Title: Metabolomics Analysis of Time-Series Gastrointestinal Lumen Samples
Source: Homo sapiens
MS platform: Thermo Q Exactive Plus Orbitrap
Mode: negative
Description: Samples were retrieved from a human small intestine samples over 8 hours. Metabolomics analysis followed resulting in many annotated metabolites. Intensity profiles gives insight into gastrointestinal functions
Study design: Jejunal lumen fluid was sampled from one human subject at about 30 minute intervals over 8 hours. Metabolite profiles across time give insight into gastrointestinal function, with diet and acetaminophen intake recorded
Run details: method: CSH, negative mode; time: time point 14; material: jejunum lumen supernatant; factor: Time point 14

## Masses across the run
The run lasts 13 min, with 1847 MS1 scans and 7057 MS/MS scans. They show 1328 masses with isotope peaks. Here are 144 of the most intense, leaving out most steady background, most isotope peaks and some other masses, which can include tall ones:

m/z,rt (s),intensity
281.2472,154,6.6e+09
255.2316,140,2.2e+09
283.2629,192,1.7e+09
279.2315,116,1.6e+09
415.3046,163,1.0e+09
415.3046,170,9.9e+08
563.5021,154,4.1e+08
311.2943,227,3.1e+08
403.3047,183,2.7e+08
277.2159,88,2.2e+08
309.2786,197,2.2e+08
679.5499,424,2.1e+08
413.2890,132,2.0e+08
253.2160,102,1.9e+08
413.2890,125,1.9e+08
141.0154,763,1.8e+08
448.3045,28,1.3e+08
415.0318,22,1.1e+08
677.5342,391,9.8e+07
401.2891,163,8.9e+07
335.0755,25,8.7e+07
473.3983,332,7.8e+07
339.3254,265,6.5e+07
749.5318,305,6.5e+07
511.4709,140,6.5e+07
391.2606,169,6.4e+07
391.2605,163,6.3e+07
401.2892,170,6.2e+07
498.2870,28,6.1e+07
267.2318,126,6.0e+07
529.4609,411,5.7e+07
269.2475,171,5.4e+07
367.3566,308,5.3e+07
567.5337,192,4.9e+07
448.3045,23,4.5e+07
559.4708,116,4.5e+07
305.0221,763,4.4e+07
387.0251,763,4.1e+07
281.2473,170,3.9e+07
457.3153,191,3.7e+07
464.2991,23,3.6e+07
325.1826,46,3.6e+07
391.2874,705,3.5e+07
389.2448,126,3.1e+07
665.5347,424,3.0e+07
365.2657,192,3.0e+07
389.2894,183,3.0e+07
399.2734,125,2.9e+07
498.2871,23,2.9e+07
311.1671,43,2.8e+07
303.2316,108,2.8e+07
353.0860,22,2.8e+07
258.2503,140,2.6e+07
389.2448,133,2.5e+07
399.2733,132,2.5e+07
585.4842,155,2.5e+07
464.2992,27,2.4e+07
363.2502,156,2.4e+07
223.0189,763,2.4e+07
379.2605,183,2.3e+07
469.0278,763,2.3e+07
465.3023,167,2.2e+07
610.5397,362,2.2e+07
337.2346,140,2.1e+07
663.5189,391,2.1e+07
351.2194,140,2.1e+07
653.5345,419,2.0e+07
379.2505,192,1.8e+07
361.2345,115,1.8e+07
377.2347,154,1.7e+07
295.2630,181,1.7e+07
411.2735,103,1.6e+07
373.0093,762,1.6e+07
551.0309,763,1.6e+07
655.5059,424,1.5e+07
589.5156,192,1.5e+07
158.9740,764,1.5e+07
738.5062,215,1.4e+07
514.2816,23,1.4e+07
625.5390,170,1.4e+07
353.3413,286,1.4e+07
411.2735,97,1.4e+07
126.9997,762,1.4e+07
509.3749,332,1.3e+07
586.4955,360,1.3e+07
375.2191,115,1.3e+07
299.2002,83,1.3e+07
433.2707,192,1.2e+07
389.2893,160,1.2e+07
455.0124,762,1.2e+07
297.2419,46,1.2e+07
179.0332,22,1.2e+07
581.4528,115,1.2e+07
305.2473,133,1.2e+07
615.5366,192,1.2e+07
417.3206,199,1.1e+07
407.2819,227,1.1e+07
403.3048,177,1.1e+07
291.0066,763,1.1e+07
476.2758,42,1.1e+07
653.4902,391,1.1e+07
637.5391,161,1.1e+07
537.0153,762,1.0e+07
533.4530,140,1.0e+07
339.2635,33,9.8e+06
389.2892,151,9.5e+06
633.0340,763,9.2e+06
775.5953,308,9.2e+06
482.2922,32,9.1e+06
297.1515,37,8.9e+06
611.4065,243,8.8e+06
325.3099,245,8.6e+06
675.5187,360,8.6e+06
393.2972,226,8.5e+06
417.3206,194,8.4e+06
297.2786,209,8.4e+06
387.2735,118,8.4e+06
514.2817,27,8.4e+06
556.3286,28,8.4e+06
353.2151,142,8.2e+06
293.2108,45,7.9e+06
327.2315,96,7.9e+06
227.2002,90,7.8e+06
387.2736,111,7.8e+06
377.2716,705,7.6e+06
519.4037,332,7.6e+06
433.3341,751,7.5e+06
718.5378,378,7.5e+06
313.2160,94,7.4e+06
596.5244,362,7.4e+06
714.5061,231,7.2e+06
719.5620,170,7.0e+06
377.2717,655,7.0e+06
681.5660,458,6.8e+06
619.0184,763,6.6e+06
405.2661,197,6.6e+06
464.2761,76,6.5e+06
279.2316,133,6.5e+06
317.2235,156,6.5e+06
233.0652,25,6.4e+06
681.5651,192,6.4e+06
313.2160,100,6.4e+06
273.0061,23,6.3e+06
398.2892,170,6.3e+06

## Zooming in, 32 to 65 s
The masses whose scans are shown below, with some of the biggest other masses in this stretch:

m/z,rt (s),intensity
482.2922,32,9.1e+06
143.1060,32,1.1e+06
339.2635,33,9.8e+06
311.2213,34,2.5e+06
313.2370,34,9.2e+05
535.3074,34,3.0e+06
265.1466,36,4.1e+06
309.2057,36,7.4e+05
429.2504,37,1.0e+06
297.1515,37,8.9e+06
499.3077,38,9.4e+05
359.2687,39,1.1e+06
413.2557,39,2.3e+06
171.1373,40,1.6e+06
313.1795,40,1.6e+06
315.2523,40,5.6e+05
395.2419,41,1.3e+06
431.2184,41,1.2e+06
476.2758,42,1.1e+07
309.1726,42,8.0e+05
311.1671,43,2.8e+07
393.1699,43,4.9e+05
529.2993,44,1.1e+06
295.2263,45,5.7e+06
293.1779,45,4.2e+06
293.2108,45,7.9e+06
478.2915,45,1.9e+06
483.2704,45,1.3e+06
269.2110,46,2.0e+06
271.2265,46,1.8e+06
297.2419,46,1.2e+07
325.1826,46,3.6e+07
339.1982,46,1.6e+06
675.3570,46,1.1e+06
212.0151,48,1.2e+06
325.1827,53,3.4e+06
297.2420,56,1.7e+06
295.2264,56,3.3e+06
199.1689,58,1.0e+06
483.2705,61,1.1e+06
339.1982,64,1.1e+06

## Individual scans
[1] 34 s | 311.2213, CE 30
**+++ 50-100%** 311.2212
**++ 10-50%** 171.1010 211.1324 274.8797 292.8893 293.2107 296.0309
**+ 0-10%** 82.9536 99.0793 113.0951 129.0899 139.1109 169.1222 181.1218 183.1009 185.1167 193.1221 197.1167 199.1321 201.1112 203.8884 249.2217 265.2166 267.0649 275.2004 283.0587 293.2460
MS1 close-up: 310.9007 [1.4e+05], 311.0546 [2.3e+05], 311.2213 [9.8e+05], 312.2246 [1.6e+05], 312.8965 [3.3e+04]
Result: Likely formula C18H32O4 ([M-H]-, ion C18H31O4-). (p = 0.94).
Fragment ions: 139.1109: C9H15O-; 169.1222: C10H17O2-; 171.1010: C9H15O3-; 181.1218: C11H17O2-; 183.1009: C10H15O3-; 185.1167: C10H17O3-; 193.1221: C12H17O2-; 197.1167: C11H17O3-; 199.1321: C11H19O3-; 201.1112: C10H17O4-; 211.1324: C12H19O3-; 249.2217: C17H29O- (loss of CH2O3); 265.2166: C17H29O2- (loss of CH2O2); 275.2004: C18H27O2- (loss of 2 H2O); 293.2107: C18H29O3- (loss of H2O); 311.2212: C18H31O4- precursor
Candidates for C18H32O4 [M-H]-, with the chance of each: CCCCCC1OC1CC1OC1CCCCCCCC(=O)O, p=0.09; not listed, p=0.91

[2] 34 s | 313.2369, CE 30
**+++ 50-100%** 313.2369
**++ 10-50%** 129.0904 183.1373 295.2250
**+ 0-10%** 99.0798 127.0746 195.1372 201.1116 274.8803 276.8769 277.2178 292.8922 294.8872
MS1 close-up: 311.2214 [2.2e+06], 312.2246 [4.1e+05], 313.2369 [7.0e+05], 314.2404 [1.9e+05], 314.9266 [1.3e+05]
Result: Lipid FA 18:1;O2 (C18H34O4, [M-H]-), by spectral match. Compound class: fatty acid.
Fragment ions: 99.0798: C6H11O-; 127.0746: C7H11O2-; 129.0904: C7H13O2-; 183.1373: C11H19O2-; 195.1372: C12H19O2-; 295.2250: C18H31O3- (loss of H2O); 313.2369: C18H33O4- precursor

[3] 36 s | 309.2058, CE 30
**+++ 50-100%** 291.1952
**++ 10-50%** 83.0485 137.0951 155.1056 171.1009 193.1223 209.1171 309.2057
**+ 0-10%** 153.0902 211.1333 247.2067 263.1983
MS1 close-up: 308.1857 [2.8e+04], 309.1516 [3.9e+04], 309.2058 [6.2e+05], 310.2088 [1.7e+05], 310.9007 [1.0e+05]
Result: The ion is C18H29O4-. (p = 1.00). Class: Fatty Acyls.
Fragment ions: 153.0902: C9H13O2-; 155.1056: C9H15O2-; 171.1009: C9H15O3-; 193.1223: C12H17O2-; 209.1171: C12H17O3-; 211.1333: C12H19O3- (loss of C6H10O); 263.1983: C17H27O2- (loss of CH2O2); 291.1952: C18H27O3- (loss of H2O); 309.2057: C18H29O4- precursor

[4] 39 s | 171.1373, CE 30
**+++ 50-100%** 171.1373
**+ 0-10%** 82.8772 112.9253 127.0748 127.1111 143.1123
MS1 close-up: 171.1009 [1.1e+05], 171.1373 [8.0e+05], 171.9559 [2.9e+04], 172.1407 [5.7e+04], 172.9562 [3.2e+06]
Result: Likely formula C10H20O2 ([M-H]-, ion C10H19O2-). A better scan would help confirm this. (p = 0.73).
Fragment ions: 127.0748: C7H11O2- (loss of C3H8); 127.1111: C8H15O- (loss of C2H4O); 171.1373: C10H19O2- precursor
Candidates for C10H20O2 [M-H]-, with the chance of each: 2-ethyl-4,4-dimethylhexanoic acid, CCC(CC(C)(C)CC)C(=O)O, p=0.10; 4-methyl-2-(propan-2-yl)hexanoic acid, CCC(C)CC(C(=O)O)C(C)C, p=0.03; not listed, p=0.87

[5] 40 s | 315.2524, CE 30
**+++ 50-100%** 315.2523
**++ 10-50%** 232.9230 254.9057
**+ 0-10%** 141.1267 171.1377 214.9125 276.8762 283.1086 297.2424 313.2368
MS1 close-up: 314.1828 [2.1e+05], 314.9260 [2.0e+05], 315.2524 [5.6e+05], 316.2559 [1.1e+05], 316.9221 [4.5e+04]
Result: Likely formula C18H36O4 ([M-H]-, ion C18H35O4-).

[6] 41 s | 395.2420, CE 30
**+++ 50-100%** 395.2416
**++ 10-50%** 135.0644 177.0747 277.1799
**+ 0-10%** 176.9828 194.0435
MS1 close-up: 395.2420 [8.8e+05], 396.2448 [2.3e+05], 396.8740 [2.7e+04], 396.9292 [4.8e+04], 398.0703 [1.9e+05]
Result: [M-H]- of C22H36O6; best candidate, uncertain: CC(C)(C)c1cc(CCC(=O)OCC(CO)(CO)CO)cc(C(C)(C)C)c1O. (p = 0.67).
Fragment ions: 135.0644: C5H11O4-; 177.0747: C7H13O5-; 277.1799: C17H25O3-; 395.2416: C22H35O6- precursor
Candidates for C22H36O6 [M-H]-, with the chance of each: CC(C)(C)c1cc(CCC(=O)OCC(CO)(CO)CO)cc(C(C)(C)C)c1O, p=0.67; not listed, p=0.33

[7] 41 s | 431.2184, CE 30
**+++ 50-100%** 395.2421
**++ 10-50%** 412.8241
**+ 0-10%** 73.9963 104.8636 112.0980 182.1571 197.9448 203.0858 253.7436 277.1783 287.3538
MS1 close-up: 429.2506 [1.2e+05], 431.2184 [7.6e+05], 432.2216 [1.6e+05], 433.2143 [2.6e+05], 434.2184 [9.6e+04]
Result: Appears at about the same time as scan 6, and the two masses fit one molecule, C22H36O6, as [M-H]- there and [M+Cl]- here. [M+Cl]- of C22H36O6; best candidate, uncertain: CC(C)(C)c1cc(CCC(=O)OCC(CO)(CO)CO)cc(C(C)(C)C)c1O. Another ion of the same compound would help confirm this. (p = 0.62).
Fragment ions: 203.0858: C16H11-; 277.1783: C17H25O3-; 395.2421: C22H35O6- (loss of HCl)

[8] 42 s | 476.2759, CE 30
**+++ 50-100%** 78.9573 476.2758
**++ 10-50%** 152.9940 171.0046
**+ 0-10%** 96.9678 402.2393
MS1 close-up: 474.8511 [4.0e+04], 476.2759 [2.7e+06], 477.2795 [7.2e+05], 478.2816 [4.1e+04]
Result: The ion is C23H43NO7P-. (p = 0.97). Class: Glycerophospholipids.
Fragment ions: 152.9940: C3H6O5P-; 171.0046: C3H8O6P-; 402.2393: C20H37NO5P- (loss of C3H6O2); 476.2758: C23H43NO7P- precursor

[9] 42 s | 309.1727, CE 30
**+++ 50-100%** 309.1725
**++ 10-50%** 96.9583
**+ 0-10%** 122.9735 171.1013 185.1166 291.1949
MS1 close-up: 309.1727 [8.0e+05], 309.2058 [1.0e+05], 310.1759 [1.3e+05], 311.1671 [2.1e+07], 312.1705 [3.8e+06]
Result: The ion is C14H29O5S-. A better scan would help confirm this.

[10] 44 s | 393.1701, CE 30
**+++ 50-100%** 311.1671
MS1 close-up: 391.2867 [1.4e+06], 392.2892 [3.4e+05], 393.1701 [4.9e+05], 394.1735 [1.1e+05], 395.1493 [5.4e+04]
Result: Likely formula C18H30O3S ([M-H+HCOONa]-, ion C19H30NaO5S-). Another ion of the same compound would help confirm this. (p = 0.76).
Fragment ions: 311.1671: C17H27O3S- (loss of C2H3NaO2)

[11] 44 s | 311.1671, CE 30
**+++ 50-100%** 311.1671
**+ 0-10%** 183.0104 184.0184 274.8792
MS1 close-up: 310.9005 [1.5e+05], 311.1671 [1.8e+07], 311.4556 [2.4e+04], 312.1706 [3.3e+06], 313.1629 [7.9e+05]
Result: Likely formula C17H28O3S ([M-H]-, ion C17H27O3S-). (p = 0.74). Class: Benzene and substituted derivatives.
Fragment ions: 183.0104: C8H7O3S-; 184.0184: C8H8O3S-•; 311.1671: C17H27O3S- precursor
Candidates for C17H28O3S [M-H]-, with the chance of each: 4-undecan-2-ylbenzenesulfonic acid, CCCCCCCCCC(C)c1ccc(S(=O)(=O)O)cc1, p=0.27; 4-undecylbenzenesulfonic acid, CCCCCCCCCCCc1ccc(S(=O)(=O)O)cc1, p=0.08; not listed, p=0.65

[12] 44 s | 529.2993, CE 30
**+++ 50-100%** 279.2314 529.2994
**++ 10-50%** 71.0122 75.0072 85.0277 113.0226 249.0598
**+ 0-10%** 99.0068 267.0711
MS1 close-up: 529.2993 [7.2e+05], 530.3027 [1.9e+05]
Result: Tentatively CCCCCC=CCC=CCCCCCCCC(=O)OCC(O)COC1OC(C(=O)O)C(O)C(O)C1O or a related isomer (C27H46O10, [M-H]-). (p = 0.51). Class: Fatty Acyls.
Fragment ions: 75.0072: C2H3O3-; 113.0226: C5H5O3-; 249.0598: C9H13O8-; 267.0711: C9H15O9-; 279.2314: C18H31O2-; 529.2994: C27H45O10- precursor
Candidates for C27H46O10 [M-H]-, with the chance of each: CCCCCC=CCC=CCCCCCCCC(=O)OCC(O)COC1OC(C(=O)O)C(O)C(O)C1O, p=0.37; not listed, p=0.63

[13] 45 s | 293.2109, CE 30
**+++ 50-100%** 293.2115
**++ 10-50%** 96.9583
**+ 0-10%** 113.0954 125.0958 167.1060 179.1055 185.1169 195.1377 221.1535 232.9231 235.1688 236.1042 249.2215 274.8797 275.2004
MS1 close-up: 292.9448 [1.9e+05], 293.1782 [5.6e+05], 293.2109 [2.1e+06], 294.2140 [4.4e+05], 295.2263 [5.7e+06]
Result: The ion is C18H29O3-. A better scan would help confirm this.

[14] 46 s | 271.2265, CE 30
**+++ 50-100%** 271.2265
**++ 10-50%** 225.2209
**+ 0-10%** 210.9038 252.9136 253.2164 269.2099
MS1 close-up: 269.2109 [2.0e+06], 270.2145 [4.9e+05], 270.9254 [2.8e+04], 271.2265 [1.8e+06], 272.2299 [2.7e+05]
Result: The ion is C16H31O3-. (p = 1.00). Class: Fatty Acyls.
Fragment ions: 225.2209: C15H29O- (loss of CH2O2); 253.2164: C16H29O2- (loss of H2O); 271.2265: C16H31O3- precursor

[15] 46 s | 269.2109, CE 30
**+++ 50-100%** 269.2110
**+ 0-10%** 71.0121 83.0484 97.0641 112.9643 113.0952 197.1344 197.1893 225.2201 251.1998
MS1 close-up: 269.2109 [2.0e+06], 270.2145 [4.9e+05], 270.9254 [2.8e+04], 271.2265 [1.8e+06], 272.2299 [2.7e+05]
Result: The ion is C16H29O3-. (p = 1.00). Class: Fatty Acyls.
Fragment ions: 97.0641: C6H9O-; 197.1893: C13H25O- (loss of C3H4O2); 225.2201: C15H29O- (loss of CO2); 251.1998: C16H27O2- (loss of H2O); 269.2110: C16H29O3- precursor

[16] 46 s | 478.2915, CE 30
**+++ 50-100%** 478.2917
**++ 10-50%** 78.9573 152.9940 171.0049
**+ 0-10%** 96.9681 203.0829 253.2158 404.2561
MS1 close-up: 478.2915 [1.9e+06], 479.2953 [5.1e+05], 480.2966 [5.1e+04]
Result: The ion is C23H45NO7P-. (p = 0.99). Class: Glycerophospholipids.
Fragment ions: 96.9681: H2O4P-; 152.9940: C3H6O5P-; 171.0049: C3H8O6P-; 203.0829: C9H16O3P-; 253.2158: C16H29O2-; 404.2561: C20H39NO5P- (loss of C3H6O2); 478.2917: C23H45NO7P- precursor

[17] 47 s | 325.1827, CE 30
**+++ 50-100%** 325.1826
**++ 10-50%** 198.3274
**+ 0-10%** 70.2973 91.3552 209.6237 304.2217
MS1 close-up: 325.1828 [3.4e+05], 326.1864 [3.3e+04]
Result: The ion is C18H29O3S-. A better scan would help confirm this.

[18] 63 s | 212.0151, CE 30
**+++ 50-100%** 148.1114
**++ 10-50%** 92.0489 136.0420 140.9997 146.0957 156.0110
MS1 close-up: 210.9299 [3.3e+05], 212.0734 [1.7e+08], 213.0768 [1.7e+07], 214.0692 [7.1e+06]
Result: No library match. No confident formula. The spectrum may be mixed.

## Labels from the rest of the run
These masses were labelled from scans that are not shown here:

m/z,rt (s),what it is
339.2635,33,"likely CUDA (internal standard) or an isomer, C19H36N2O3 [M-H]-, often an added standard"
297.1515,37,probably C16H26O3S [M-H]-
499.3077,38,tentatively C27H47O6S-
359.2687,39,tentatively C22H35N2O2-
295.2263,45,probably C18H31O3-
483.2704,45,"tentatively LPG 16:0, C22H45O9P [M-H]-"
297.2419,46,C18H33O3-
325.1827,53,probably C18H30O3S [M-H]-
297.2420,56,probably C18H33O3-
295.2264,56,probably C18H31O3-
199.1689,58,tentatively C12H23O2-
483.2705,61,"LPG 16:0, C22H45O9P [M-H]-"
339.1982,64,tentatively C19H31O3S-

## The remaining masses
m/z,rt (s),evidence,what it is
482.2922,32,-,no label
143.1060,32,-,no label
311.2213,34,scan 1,probably C18H32O4 [M-H]-
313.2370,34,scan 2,"putatively FA 18:1;O2, C18H34O4 [M-H]-"
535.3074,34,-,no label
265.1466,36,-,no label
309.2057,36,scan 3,C18H29O4-
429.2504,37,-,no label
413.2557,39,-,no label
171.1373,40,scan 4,probably C10H20O2 [M-H]-
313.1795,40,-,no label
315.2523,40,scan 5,probably C18H36O4 [M-H]-
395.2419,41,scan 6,"tentatively CC(C)(C)c1cc(CCC(=O)OCC(CO)(CO)CO)cc(C(C)(C)C)c1O, C22H36O6 [M-H]-, usually a lab contaminant"
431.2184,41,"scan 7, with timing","probably [M+Cl]- of the molecule that gives 395.2419 (C22H36O6), usually a lab contaminant"
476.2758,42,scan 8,C23H43NO7P-
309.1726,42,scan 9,probably C14H29O5S-
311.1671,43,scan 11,probably C17H28O3S [M-H]-
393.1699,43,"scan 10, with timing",probably [M-H+CH3COONa]- of the molecule that gives 311.1671 (C17H28O3S)
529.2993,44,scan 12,"tentatively CCCCCC=CCC=CCCCCCCCC(=O)OCC(O)COC1OC(C(=O)O)C(O)C(O)C1O or an isomer, C27H46O10 [M-H]-"
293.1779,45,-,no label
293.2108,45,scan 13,probably C18H29O3-
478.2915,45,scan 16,C23H45NO7P-
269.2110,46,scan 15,C16H29O3-
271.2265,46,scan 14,C16H31O3-
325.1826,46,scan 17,probably C18H29O3S-
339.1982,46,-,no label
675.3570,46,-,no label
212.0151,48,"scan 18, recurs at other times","no label (perhaps background, or a peak's tail)"

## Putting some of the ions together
- At 41 s, 2 masses probably come from one molecule, tentatively CC(C)(C)c1cc(CCC(=O)OCC(CO)(CO)CO)cc(C(C)(C)C)c1O (C22H36O6), usually a lab contaminant: 395.2419 [M-H]- and 431.2184 [M+Cl]-.
- At 43 s, 2 masses probably come from one molecule, C17H28O3S: 311.1671 [M-H]- and 393.1699 [M-H+CH3COONa]-.